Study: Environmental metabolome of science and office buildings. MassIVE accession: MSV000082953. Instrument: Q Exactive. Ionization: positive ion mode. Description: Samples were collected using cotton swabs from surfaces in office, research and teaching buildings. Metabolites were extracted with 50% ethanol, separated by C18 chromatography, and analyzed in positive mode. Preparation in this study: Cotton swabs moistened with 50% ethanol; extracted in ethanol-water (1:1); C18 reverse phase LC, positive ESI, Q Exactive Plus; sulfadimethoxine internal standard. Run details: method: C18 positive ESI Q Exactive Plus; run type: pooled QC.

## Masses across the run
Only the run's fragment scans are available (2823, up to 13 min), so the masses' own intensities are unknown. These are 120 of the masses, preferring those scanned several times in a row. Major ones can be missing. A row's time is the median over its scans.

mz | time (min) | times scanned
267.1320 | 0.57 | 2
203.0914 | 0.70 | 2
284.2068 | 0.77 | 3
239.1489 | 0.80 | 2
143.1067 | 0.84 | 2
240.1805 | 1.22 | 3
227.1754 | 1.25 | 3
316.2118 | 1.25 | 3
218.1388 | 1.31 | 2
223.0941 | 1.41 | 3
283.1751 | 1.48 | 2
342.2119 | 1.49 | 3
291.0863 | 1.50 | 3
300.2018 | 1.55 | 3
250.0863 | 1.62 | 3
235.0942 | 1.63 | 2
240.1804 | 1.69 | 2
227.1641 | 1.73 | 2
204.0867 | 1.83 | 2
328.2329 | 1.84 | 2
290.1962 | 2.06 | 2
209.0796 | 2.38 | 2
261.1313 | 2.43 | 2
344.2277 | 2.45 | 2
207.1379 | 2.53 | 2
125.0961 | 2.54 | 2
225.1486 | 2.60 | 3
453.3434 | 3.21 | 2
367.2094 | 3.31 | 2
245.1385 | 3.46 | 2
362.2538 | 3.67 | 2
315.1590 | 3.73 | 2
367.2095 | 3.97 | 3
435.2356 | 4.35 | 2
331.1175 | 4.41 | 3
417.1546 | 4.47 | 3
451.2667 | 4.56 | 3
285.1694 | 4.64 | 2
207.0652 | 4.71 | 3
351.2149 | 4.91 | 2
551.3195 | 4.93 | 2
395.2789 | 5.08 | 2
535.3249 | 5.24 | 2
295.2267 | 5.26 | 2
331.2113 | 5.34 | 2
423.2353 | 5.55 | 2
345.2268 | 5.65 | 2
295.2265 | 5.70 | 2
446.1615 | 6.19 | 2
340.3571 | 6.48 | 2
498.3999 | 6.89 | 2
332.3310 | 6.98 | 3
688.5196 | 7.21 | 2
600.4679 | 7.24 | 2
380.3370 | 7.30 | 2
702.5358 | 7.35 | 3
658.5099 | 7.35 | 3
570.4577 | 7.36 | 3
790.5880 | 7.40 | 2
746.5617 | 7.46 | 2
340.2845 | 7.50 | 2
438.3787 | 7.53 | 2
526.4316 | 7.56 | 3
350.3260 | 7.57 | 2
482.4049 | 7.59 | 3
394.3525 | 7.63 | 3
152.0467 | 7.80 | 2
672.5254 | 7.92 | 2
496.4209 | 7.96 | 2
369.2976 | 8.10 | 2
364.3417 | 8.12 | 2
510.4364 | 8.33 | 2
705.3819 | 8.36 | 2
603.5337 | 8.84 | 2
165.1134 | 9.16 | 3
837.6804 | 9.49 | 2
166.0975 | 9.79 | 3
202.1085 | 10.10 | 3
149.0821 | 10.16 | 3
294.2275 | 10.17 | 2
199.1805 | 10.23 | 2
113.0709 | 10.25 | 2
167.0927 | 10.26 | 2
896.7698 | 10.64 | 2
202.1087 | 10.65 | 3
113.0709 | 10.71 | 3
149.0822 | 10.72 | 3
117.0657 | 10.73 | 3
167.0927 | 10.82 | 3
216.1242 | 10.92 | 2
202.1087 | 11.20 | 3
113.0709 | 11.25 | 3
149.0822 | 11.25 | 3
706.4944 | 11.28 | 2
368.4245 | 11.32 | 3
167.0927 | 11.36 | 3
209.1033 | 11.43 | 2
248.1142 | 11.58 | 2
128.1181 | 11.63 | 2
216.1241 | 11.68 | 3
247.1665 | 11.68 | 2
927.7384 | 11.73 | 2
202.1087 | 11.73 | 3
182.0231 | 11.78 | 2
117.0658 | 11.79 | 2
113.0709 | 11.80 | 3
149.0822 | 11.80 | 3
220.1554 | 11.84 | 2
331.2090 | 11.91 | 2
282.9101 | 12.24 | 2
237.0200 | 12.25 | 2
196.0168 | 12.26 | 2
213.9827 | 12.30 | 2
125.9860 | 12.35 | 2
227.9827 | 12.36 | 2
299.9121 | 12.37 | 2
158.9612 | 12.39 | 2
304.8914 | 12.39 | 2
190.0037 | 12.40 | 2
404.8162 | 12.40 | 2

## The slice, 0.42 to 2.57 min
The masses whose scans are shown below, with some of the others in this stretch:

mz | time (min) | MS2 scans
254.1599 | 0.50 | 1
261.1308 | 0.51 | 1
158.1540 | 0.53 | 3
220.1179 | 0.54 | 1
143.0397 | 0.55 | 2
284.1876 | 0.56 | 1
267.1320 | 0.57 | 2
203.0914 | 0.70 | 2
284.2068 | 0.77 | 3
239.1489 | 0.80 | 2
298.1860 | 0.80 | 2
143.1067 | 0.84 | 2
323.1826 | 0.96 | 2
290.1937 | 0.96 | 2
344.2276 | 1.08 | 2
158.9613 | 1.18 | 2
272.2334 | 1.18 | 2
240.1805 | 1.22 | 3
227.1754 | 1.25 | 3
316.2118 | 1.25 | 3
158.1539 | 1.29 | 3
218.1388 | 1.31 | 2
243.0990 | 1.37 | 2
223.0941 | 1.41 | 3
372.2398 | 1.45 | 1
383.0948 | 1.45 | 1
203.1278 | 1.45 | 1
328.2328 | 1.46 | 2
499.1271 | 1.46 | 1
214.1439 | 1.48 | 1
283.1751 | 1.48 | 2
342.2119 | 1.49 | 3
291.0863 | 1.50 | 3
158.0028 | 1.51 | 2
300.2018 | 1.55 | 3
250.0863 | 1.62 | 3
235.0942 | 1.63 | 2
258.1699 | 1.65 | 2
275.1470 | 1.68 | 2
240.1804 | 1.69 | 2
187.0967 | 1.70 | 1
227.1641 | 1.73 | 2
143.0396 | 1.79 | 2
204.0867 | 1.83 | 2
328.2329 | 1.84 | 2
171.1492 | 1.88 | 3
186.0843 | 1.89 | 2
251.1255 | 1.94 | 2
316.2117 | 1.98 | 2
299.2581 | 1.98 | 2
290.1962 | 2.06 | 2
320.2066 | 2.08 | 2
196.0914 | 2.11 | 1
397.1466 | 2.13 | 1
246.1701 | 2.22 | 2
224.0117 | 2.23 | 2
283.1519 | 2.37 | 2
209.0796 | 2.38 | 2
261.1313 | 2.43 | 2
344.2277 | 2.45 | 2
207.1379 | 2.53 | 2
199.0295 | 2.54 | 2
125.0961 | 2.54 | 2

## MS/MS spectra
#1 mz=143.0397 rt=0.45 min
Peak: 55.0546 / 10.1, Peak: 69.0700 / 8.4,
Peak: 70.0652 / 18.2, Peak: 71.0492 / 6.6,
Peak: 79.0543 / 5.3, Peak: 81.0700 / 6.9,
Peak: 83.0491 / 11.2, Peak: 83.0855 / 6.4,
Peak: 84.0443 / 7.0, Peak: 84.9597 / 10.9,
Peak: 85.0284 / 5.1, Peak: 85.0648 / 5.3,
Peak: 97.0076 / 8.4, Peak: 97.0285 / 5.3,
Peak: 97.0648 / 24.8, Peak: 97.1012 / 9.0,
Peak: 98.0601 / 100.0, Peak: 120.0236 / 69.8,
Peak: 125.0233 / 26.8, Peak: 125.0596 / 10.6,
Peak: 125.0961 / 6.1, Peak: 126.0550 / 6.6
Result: Fragments with one fitting formula: 98.0601 C5H8NO+, 97.0648 C6H9O+, 84.0443 C4H6NO+, 83.0491 C5H7O+, 81.0700 C6H9+, 79.0543 C6H7+, 71.0492 C4H7O+, 70.0652 C4H8N+, 69.0700 C5H9+. Commonly read as 70.0652 (proline immonium), though other structures fit.

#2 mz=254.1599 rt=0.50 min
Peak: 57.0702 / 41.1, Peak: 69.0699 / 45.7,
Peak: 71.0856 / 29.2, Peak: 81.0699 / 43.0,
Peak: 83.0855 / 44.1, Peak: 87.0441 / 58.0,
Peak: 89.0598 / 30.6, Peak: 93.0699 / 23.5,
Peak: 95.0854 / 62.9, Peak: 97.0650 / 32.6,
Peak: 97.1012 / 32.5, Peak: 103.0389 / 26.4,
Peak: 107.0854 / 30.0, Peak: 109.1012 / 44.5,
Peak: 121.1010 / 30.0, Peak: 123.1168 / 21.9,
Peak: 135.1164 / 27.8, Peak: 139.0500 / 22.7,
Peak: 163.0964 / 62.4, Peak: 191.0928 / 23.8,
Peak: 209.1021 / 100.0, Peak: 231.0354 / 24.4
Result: Best ion formula, uncertain: C10H24NO6+.
Peaks:
- m/z 209.1021 C8H17O6+ (C2H7N lost)
- m/z 163.0964 C7H15O4+ (C3H9NO2 lost)
- m/z 123.1168 C9H15+
- m/z 121.1010 C9H13+
- m/z 109.1012 C8H13+
- m/z 107.0854 C8H11+
- m/z 103.0389 C4H7O3+
- m/z 97.1012 C7H13+
- m/z 97.0650 C6H9O+
- m/z 95.0854 C7H11+
- m/z 93.0699 C7H9+
- m/z 89.0598 C4H9O2+ (C6H15NO4 lost)
- m/z 87.0441 C4H7O2+
- m/z 83.0855 C6H11+
- m/z 81.0699 C6H9+
- m/z 71.0856 C5H11+ (C5H13NO6 lost)
- m/z 69.0699 C5H9+
- m/z 57.0702 C4H9+ (C6H15NO6 lost)

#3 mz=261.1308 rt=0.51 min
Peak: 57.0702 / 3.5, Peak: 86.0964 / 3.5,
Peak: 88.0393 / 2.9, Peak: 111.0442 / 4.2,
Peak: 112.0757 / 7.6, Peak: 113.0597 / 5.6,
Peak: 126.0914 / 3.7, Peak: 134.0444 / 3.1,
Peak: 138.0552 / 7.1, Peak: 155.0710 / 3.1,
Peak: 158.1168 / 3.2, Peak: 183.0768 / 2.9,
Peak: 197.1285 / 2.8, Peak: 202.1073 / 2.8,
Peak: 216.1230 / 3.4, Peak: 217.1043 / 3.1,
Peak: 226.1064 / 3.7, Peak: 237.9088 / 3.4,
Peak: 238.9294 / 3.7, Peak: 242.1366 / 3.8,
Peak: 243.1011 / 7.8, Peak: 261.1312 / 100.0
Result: Fragments with one fitting formula: 138.0552 C7H8NO2+, 126.0914 C7H12NO+, 112.0757 C6H10NO+, 88.0393 C3H6NO2+, 86.0964 C5H12N+, 57.0702 C4H9+. Commonly read as 86.0964 (leucine or isoleucine immonium), though other structures fit.

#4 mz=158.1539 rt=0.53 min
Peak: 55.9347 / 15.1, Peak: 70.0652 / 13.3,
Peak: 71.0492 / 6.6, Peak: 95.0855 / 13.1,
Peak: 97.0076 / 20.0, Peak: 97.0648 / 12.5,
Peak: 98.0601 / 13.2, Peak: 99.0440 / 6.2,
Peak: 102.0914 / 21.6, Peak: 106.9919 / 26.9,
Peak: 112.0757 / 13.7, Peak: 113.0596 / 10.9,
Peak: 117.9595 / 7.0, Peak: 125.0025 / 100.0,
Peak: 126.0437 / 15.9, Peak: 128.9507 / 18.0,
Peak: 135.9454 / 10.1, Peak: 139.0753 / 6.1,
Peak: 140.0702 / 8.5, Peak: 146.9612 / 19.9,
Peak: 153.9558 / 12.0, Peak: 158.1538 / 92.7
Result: Best ion formula, uncertain: C9H20NO+. Much of the strong signal is not assigned to this ion.

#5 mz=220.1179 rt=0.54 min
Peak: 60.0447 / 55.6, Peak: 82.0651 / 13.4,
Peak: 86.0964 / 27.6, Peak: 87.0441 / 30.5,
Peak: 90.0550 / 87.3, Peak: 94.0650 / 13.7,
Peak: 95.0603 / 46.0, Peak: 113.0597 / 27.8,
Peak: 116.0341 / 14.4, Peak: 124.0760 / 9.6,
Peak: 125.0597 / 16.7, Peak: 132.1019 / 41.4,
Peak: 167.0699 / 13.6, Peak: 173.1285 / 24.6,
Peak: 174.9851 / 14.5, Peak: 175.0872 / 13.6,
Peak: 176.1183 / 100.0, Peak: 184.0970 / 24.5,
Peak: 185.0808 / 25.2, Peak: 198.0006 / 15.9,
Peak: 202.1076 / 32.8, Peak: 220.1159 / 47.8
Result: Ion formula C9H18NO5+; adduct and structure open.
Peaks:
- m/z 220.1159 C9H18NO5+ precursor
- m/z 202.1076 C9H16NO4+ (H2O lost)
- m/z 185.0808 C9H13O4+ (H2O + NH3 lost)
- m/z 184.0970 C9H14NO3+ (2 H2O lost)
- m/z 167.0699 C9H11O3+ (2 H2O + NH3 lost)
- m/z 132.1019 C6H14NO2+ (C3H4O3 lost)
- m/z 125.0597 C7H9O2+
- m/z 124.0760 C7H10NO+
- m/z 116.0341 C4H6NO3+ (C5H12O2 lost)
- m/z 113.0597 C6H9O2+ (C3H9NO3 lost)
- m/z 94.0650 C6H8N+
- m/z 90.0550 C3H8NO2+ (C6H10O3 lost)
- m/z 87.0441 C4H7O2+ (C5H11NO3 lost)
- m/z 86.0964 C5H12N+ (C4H6O5 lost)
- m/z 82.0651 C5H8N+ (C4H10O5 lost)
- m/z 60.0447 C2H6NO+ (C7H12O4 lost)

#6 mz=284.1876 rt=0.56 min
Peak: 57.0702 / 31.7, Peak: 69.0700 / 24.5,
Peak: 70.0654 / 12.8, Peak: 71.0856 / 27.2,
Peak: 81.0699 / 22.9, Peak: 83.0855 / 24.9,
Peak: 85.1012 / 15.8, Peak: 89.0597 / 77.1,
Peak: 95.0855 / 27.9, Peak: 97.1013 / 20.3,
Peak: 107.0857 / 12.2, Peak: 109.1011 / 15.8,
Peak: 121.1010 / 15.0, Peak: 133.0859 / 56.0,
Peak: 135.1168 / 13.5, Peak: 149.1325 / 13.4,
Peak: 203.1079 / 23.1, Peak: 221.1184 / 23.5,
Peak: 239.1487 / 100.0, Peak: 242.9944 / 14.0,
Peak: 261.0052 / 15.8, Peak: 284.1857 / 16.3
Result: Fragments with one fitting formula: 149.1325 C11H17+, 135.1168 C10H15+, 133.0859 C6H13O3+, 121.1010 C9H13+, 109.1011 C8H13+, 107.0857 C8H11+, 97.1013 C7H13+, 95.0855 C7H11+, 89.0597 C4H9O2+, 85.1012 C6H13+, 83.0855 C6H11+, 81.0699 C6H9+, 71.0856 C5H11+, 70.0654 C4H8N+, 69.0700 C5H9+, 57.0702 C4H9+. Commonly read as 133.0859 (polyethylene glycol unit), 89.0597 (polyethylene glycol unit), though other structures fit.

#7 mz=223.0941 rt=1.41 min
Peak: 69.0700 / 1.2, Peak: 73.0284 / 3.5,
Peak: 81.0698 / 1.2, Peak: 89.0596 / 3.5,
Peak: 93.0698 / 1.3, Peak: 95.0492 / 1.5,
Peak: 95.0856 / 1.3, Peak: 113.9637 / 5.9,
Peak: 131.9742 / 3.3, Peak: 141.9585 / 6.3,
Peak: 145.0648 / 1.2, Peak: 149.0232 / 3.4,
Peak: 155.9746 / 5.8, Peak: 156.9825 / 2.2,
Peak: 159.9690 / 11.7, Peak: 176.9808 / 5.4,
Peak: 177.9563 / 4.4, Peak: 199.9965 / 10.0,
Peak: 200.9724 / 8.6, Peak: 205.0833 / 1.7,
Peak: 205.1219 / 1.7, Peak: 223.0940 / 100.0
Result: Best ion formula, uncertain: C10H16NaO4+.

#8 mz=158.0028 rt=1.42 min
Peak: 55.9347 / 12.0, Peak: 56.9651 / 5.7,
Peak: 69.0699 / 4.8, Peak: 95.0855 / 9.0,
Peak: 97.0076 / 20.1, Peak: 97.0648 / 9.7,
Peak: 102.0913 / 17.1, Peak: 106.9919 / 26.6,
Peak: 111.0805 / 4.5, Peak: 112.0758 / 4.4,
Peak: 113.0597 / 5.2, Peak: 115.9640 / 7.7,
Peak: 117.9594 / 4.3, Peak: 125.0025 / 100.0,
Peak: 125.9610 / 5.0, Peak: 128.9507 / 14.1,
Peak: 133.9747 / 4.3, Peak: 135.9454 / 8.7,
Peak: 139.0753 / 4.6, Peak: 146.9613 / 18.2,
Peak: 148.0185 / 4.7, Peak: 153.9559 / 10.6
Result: Not annotated.

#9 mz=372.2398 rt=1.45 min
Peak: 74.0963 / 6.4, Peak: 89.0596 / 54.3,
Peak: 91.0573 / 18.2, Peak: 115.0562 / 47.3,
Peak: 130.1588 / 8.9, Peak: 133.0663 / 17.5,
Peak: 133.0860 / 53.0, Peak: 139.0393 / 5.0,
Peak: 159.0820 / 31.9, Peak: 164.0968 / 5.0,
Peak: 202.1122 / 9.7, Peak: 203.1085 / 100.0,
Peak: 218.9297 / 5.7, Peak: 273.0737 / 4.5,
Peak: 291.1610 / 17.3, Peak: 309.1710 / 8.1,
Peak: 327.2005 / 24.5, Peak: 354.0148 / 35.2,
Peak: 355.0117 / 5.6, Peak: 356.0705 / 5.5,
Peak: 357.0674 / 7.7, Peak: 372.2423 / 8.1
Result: Fragments with one fitting formula: 139.0393 C7H7O3+, 133.0860 C6H13O3+, 130.1588 C8H20N+, 89.0596 C4H9O2+, 74.0963 C4H12N+. Commonly read as 133.0860 (polyethylene glycol unit), 89.0596 (polyethylene glycol unit), though other structures fit.

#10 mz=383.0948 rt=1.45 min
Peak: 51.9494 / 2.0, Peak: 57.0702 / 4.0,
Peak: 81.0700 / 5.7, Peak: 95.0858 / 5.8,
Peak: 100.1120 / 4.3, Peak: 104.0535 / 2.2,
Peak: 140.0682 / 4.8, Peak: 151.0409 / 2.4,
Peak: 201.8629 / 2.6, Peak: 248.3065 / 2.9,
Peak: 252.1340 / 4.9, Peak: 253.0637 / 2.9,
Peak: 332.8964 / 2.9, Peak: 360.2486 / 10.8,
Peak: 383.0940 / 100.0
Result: Best ion formula, uncertain: C15H20NaO10+. A better scan would help confirm this.

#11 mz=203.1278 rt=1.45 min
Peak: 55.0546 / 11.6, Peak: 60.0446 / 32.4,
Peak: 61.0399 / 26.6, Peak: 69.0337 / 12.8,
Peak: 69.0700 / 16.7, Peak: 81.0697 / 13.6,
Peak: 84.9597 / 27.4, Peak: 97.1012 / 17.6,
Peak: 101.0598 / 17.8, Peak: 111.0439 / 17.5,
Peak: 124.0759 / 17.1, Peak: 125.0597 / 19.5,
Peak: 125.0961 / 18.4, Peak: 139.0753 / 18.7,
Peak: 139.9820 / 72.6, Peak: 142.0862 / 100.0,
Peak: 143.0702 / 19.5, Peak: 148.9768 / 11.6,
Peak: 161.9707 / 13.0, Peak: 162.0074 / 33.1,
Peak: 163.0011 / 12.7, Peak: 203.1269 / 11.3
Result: C10H19O4+; most likely C10H18O4 as [M+H]+. No structure assigned.

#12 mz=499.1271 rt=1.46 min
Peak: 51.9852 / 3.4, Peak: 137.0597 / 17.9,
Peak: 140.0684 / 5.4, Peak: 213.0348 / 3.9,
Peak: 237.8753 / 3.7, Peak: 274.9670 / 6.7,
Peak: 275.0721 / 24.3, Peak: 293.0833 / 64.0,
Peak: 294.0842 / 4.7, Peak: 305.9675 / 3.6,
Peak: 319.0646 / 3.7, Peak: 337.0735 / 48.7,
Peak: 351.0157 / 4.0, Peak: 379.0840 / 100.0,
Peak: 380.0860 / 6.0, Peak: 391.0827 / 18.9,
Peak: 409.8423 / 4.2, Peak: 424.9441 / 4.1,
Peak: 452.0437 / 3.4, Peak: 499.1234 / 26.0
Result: Losses from the precursor: C6H10O5 to 337.0735. Fragments with one fitting formula: 137.0597 C8H9O2+.

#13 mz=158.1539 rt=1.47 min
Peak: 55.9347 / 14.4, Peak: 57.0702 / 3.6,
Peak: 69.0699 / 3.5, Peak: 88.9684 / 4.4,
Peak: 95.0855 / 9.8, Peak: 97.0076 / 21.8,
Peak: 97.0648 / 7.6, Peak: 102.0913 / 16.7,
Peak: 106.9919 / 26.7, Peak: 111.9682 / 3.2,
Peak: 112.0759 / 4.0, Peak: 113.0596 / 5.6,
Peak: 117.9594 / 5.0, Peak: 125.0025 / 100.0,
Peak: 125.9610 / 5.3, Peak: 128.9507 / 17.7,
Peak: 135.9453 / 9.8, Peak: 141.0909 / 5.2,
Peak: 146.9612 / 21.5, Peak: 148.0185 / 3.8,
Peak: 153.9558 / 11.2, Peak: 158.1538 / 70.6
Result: Best ion formula, uncertain: C9H20NO+. Much of the strong signal is not assigned to this ion.

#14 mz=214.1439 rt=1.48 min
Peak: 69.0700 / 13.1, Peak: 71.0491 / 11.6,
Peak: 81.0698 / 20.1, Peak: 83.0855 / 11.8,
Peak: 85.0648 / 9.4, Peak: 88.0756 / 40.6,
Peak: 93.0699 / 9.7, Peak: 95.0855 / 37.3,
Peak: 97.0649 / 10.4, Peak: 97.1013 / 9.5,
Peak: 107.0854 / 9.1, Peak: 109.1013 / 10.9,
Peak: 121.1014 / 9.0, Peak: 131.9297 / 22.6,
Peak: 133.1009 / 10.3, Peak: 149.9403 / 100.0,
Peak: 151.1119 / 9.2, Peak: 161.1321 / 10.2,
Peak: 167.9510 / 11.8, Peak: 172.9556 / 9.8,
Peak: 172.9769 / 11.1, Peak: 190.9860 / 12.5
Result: Ion formula C11H20NO3+; adduct and structure open.

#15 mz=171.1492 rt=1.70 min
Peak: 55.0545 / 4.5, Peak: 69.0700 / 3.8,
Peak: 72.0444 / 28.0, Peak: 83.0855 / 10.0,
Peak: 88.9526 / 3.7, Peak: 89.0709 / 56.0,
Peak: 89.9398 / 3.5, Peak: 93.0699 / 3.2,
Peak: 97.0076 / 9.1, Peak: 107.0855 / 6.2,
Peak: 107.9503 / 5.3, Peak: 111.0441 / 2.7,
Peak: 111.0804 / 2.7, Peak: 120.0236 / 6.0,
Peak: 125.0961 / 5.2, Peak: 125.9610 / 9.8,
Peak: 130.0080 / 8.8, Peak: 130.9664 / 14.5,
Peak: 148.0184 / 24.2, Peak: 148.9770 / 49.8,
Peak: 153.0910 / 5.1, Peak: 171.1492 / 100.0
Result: Tentatively 3-Cyclohexyl-1,1-dimethylurea, CN(C)C(=O)NC1CCCCC1 or a related isomer (C9H18N2O, [M+H]+).

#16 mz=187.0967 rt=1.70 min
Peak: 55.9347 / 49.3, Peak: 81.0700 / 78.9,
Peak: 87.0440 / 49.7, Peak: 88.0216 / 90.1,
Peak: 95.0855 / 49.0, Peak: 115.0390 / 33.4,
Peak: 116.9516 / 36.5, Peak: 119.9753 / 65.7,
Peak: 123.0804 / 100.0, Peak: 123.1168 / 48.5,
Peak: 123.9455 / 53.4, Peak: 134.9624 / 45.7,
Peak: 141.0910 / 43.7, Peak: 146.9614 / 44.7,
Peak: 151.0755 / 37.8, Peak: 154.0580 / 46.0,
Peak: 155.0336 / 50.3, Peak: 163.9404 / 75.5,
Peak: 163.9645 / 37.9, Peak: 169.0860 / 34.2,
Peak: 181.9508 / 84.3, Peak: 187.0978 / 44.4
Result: C9H15O4+; most likely C9H14O4 as [M+H]+. No structure assigned. Much of the strong signal is not assigned to this ion.

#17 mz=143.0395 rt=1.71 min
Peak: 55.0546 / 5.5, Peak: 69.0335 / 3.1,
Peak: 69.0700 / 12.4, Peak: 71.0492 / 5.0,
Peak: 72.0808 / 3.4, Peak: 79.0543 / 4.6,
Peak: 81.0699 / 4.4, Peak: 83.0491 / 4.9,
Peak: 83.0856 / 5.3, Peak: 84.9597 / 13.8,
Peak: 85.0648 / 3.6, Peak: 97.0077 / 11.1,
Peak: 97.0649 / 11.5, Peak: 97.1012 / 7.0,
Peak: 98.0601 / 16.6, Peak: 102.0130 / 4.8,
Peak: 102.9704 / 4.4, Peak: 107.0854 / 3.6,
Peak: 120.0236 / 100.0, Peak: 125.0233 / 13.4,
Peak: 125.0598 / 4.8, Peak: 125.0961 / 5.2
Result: Fragments with one fitting formula: 98.0601 C5H8NO+, 97.0649 C6H9O+, 69.0700 C5H9+.

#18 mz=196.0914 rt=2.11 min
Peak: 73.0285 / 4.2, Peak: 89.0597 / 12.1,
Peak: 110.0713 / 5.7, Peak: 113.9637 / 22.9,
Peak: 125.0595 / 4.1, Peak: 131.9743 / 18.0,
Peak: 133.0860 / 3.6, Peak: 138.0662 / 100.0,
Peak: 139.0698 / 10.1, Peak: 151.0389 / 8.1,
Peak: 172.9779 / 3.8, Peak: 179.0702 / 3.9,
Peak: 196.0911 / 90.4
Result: Fragments with one fitting formula: 110.0713 C5H8N3+.

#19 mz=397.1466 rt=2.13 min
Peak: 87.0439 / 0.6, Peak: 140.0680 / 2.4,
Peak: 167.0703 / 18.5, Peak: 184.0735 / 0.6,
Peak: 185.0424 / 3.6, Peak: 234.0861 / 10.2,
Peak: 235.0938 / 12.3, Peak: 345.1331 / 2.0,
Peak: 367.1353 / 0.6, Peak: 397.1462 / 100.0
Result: Tentatively Dihydrosyringin, COc1cc(CCCO)cc(OC)c1OC1OC(CO)C(O)C(O)C1O or a related isomer (C17H26O9, [M+Na]+).
Possible structures for C17H26O9 [M+Na]+ (probability):
- Dihydrosyringin, COc1cc(CCCO)cc(OC)c1OC1OC(CO)C(O)C(O)C1O: 41%
- something else: 59%
Peaks:
- m/z 397.1462 C17H26NaO9+ precursor
- m/z 235.0938 C11H16NaO4+ (C6H10O5 lost)
- m/z 234.0861 C11H15NaO4+•
- m/z 185.0424 C6H10NaO5+
- m/z 167.0703 C9H11O3+

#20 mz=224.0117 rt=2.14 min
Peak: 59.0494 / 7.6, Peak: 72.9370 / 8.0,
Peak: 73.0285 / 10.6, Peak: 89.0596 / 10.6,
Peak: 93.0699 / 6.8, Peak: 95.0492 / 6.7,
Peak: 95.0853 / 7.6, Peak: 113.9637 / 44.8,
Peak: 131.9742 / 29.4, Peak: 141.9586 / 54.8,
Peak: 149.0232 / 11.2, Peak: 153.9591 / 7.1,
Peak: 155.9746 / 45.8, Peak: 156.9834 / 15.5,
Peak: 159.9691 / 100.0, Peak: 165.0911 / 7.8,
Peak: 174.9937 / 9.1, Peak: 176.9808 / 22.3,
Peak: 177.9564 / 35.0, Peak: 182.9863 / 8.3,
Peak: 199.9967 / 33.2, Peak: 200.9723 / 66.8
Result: Probably not a sample metabolite as such: iron adduct ion, FeC7H10N3O2+. A better scan would help confirm this.

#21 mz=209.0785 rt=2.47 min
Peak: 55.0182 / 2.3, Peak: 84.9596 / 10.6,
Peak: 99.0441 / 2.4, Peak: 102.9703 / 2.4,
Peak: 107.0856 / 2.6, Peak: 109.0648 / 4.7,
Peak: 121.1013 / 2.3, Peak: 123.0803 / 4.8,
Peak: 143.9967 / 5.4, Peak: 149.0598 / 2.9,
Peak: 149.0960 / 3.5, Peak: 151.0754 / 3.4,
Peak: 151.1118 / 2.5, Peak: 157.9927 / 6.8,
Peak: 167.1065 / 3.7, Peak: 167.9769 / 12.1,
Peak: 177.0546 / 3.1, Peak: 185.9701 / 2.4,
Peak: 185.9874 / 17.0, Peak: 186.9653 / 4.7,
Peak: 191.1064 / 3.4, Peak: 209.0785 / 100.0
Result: Ion formula C9H14NaO4+; adduct and structure open. Another ion of the same compound would help confirm this.

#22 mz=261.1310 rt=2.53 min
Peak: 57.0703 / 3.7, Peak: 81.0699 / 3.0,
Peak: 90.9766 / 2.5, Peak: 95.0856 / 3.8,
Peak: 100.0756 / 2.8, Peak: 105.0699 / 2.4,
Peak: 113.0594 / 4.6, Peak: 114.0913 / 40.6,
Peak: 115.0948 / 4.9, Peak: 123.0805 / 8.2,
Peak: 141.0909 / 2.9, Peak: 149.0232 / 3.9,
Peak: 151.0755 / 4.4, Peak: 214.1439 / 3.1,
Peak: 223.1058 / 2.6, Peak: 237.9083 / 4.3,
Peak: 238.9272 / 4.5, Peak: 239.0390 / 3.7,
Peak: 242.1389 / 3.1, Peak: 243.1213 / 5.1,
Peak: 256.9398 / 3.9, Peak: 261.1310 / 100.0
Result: Best ion formula, uncertain: C10H22NaO6+. Another ion of the same compound would help confirm this.

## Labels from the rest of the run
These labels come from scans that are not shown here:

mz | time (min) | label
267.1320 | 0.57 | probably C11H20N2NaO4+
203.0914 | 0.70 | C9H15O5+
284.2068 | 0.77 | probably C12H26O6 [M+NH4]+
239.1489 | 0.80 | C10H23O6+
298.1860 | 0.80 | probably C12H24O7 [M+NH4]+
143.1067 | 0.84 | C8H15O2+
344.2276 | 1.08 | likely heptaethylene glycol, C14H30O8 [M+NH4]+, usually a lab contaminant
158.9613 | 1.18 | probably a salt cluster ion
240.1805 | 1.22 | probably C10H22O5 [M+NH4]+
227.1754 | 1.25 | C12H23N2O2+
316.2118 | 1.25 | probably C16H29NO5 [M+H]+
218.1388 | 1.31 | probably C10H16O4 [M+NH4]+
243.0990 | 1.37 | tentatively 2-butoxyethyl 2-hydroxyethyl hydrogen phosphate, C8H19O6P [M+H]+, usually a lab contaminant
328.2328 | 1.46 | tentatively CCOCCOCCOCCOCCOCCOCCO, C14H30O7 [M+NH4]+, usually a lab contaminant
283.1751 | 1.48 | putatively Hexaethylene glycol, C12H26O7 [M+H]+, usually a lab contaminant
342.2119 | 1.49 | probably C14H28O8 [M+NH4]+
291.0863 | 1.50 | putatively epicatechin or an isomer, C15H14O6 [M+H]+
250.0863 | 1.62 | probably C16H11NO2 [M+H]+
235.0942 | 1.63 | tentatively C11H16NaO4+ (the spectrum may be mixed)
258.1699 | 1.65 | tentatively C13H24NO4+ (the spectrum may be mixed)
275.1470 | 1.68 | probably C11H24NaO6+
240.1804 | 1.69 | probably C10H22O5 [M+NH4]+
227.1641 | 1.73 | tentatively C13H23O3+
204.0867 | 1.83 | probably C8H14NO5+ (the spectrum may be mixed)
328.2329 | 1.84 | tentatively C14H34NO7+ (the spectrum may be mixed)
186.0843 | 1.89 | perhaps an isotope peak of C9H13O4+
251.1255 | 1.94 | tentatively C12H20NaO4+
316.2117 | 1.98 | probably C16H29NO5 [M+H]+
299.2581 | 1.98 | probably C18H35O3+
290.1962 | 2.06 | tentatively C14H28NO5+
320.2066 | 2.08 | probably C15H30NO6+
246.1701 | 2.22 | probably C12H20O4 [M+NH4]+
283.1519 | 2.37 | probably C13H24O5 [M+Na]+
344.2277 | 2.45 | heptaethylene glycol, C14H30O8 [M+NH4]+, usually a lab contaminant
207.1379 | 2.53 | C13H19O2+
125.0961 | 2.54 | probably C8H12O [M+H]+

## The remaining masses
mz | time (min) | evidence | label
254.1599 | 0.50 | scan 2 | tentatively C10H24NO6+
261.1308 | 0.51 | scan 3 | unknown
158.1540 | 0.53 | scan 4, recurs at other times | tentatively C9H20NO+ (the spectrum may be mixed) (perhaps background, or a peak's tail)
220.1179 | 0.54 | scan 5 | C9H18NO5+
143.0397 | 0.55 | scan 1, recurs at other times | unknown (perhaps background, or a peak's tail)
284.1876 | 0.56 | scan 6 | unknown
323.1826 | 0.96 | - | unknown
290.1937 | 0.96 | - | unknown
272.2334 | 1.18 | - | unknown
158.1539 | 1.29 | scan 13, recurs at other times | tentatively C9H20NO+ (the spectrum may be mixed) (perhaps background, or a peak's tail)
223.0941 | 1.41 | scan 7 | tentatively C10H16NaO4+
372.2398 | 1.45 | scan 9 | unknown
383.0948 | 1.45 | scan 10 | tentatively C15H20NaO10+
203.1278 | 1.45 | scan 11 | probably C10H18O4 [M+H]+
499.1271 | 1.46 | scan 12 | unknown
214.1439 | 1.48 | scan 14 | probably C11H20NO3+
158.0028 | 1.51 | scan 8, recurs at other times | unknown (perhaps background, or a peak's tail)
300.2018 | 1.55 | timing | probably [M+NH4]+ of the molecule that gives 283.1751 (putatively Hexaethylene glycol), usually a lab contaminant
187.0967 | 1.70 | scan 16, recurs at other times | probably C9H14O4 [M+H]+ (the spectrum may be mixed) (perhaps background, or a peak's tail)
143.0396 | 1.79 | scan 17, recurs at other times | unknown (perhaps background, or a peak's tail)
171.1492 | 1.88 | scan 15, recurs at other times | tentatively 3-Cyclohexyl-1,1-dimethylurea or an isomer, C9H18N2O [M+H]+ (perhaps background, or a peak's tail)
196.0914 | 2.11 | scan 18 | unknown
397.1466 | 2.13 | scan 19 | tentatively Dihydrosyringin or an isomer, C17H26O9 [M+Na]+
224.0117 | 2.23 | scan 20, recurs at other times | probably an iron adduct ion (perhaps background, or a peak's tail)
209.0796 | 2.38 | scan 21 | probably C9H14NaO4+
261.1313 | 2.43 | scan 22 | tentatively C10H22NaO6+
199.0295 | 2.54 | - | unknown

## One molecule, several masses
- At 1.48 min, 2 masses probably come from one molecule, putatively Hexaethylene glycol (C12H26O7), usually a lab contaminant: 283.1751 [M+H]+ and 300.2018 [M+NH4]+.